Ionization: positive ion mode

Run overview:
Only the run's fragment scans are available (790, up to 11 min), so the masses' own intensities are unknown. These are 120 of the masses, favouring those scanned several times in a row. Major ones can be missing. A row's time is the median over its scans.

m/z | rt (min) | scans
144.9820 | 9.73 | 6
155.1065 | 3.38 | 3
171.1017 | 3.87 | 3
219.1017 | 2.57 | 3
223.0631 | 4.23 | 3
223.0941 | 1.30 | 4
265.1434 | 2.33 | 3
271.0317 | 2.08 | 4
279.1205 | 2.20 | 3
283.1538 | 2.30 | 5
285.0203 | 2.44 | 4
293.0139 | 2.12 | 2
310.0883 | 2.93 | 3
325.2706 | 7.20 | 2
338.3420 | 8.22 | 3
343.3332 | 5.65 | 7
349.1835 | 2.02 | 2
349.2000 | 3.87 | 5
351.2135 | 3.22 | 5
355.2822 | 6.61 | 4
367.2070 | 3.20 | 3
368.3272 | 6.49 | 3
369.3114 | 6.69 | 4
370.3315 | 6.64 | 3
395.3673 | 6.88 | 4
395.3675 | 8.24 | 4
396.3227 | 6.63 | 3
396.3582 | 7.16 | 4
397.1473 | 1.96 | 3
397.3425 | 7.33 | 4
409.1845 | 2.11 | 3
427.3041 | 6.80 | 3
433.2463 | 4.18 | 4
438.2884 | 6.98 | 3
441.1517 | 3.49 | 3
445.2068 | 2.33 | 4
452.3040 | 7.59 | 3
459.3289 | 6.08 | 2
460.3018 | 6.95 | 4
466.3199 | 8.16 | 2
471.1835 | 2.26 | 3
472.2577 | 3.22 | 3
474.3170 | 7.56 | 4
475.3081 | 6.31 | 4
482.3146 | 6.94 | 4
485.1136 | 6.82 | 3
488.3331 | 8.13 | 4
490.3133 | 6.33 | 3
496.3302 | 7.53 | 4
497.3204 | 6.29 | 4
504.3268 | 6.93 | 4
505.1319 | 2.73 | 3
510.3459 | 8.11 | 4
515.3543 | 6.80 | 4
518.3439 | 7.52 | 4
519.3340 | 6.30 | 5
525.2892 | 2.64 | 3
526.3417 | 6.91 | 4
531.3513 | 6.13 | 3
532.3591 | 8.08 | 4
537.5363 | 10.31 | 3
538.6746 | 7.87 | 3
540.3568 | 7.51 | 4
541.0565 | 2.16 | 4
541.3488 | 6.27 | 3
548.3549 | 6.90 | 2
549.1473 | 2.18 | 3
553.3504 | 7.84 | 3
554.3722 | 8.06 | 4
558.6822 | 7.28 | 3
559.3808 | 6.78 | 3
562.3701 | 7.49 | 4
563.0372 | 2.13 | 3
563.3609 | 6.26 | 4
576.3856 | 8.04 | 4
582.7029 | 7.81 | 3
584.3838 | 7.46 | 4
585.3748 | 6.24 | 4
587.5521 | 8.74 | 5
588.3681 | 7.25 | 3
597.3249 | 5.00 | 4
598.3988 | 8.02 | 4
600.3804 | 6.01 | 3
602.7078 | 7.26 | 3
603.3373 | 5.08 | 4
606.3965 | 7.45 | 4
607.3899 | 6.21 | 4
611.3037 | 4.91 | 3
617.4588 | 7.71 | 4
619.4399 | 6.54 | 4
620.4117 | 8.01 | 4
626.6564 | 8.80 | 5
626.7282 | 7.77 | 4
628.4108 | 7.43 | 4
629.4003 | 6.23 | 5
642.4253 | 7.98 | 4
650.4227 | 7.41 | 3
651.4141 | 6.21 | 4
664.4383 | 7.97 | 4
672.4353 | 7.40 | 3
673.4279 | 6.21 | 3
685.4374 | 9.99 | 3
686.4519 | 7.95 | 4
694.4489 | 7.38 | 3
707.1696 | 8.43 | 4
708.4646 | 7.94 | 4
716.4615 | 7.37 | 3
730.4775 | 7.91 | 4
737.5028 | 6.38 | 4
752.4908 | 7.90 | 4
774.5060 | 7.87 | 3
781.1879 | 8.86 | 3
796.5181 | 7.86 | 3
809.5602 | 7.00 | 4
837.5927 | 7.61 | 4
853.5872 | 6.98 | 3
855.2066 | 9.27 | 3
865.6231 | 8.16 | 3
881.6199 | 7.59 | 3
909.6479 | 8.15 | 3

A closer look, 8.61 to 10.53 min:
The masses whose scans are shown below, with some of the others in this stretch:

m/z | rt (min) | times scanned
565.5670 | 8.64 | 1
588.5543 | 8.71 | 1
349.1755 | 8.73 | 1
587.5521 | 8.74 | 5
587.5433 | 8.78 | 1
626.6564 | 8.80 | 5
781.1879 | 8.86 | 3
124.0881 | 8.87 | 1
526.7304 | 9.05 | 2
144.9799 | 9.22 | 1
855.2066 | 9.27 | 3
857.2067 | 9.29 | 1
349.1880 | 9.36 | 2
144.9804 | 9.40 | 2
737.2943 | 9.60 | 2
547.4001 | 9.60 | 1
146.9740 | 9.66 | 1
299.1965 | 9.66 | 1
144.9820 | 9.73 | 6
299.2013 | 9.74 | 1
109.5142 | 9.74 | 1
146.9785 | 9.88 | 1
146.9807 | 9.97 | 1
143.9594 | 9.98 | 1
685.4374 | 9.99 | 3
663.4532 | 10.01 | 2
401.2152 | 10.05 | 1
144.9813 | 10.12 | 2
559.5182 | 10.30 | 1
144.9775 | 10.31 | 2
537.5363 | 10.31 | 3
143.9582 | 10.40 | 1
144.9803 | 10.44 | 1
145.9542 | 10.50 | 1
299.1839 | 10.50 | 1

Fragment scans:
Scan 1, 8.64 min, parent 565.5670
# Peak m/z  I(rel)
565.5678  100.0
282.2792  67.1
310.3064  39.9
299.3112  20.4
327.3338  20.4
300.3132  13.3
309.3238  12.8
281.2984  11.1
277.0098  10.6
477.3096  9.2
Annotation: Ion formula probably C36H73N2O2+.

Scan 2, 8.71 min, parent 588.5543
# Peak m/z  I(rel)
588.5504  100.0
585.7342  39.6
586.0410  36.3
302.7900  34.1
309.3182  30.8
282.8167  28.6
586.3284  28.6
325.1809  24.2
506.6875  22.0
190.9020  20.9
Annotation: Reads as inorganic or metal-containing ion. (p = 0.65)

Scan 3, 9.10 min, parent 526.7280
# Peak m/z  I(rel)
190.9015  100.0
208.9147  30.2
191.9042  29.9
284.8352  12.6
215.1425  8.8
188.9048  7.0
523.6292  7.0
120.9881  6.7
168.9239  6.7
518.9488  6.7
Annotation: Reads as inorganic or metal-containing ion. (p = 0.65)

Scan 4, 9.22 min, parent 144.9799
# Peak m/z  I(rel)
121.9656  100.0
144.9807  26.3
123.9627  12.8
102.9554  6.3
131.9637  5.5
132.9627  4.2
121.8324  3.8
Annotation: Reads as inorganic or metal-containing ion. (p = 0.80)

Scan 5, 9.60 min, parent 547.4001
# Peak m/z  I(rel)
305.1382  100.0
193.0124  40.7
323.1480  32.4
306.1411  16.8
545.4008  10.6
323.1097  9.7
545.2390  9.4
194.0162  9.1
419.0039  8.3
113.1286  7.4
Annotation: Likely formula C33H54O6 ([M+H]+, ion C33H55O6+). A better scan would help confirm this. (p = 0.88).
Peak formulas, by exact mass:
323.1480 C17H23O6+
305.1382 C17H21O5+
193.0124 C9H5O5+

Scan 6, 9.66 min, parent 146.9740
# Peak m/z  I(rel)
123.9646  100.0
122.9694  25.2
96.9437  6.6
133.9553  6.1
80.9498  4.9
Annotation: Reads as inorganic or metal-containing ion. (p = 0.80)

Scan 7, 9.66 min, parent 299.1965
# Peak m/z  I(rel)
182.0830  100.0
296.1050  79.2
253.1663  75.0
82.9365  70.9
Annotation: Ion formula probably C15H27N2O4+.

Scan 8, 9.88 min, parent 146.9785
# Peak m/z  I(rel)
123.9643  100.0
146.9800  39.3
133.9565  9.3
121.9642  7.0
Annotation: Reads as inorganic or metal-containing ion. (p = 0.80)

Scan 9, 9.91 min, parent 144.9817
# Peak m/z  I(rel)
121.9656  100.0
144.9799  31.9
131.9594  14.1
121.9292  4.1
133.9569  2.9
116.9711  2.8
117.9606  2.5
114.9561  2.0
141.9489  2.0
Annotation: Reads as inorganic or metal-containing ion. (p = 0.80)

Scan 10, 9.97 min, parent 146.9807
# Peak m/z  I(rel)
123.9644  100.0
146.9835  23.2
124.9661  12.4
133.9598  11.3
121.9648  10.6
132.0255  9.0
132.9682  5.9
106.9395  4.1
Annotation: Reads as inorganic or metal-containing ion. (p = 0.80)

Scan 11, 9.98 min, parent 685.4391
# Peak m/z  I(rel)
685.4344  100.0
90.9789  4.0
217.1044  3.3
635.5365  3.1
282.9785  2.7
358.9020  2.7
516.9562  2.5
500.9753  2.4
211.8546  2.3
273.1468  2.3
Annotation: Ion formula probably C42H63NaO4P+. This ion alone may not settle the call.

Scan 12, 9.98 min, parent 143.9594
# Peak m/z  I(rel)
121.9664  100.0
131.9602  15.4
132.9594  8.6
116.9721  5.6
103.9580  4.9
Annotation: Reads as inorganic or metal-containing ion. (p = 0.80)

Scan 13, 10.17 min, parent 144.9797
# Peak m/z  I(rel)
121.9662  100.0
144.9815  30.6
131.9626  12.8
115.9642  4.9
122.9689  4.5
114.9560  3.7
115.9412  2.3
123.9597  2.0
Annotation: Reads as inorganic or metal-containing ion. (p = 0.80)

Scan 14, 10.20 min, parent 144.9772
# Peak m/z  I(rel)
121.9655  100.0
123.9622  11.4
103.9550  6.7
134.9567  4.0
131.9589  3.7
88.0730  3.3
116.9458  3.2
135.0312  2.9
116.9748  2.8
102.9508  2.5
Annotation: Reads as inorganic or metal-containing ion. (p = 0.80)

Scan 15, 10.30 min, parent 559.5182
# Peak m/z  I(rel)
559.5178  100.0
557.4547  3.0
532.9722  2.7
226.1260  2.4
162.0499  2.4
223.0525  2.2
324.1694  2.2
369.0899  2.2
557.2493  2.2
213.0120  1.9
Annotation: Ion formula probably C34H68N2NaO2+. This ion alone may not settle the call.

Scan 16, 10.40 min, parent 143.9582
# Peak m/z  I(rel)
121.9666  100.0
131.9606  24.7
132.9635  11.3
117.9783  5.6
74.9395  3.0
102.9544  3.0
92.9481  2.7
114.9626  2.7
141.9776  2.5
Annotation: Reads as inorganic or metal-containing ion. A better scan would help confirm this. (p = 0.75)

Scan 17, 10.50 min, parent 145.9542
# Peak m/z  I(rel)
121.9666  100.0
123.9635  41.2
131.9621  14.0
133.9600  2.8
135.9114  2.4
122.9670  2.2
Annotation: Reads as inorganic or metal-containing ion. (p = 0.80)

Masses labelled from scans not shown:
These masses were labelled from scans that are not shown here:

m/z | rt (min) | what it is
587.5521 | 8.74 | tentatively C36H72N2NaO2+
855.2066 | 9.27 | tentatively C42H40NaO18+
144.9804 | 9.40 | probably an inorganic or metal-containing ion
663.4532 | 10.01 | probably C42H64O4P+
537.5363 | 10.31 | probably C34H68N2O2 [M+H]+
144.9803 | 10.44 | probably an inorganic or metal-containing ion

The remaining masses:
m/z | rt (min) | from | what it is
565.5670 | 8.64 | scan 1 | tentatively C36H73N2O2+
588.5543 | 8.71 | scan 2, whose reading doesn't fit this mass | unknown
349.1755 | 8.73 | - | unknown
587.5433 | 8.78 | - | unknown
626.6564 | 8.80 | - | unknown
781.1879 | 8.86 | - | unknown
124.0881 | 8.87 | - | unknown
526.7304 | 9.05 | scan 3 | probably an inorganic or metal-containing ion
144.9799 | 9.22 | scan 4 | probably an inorganic or metal-containing ion
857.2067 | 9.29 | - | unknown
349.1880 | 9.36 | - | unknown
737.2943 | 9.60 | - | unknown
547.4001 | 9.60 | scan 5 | probably C33H54O6 [M+H]+
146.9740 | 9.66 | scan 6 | probably an inorganic or metal-containing ion
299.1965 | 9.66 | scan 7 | tentatively C15H27N2O4+
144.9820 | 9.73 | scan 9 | probably an inorganic or metal-containing ion
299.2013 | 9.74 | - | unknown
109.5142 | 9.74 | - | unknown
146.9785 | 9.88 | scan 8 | probably an inorganic or metal-containing ion
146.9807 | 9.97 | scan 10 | probably an inorganic or metal-containing ion
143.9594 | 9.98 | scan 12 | probably an inorganic or metal-containing ion
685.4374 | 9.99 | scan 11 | tentatively C42H63NaO4P+
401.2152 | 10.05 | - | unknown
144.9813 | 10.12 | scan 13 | probably an inorganic or metal-containing ion
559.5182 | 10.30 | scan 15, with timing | probably [M+Na]+ of the molecule that gives 537.5363 (C34H68N2O2)
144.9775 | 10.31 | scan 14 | probably an inorganic or metal-containing ion
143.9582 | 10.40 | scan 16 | probably an inorganic or metal-containing ion
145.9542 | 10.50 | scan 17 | probably an inorganic or metal-containing ion
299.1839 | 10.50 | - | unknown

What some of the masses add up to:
- At 10.31 min, 2 masses probably come from one molecule, C34H68N2O2: 537.5363 [M+H]+ and 559.5182 [M+Na]+.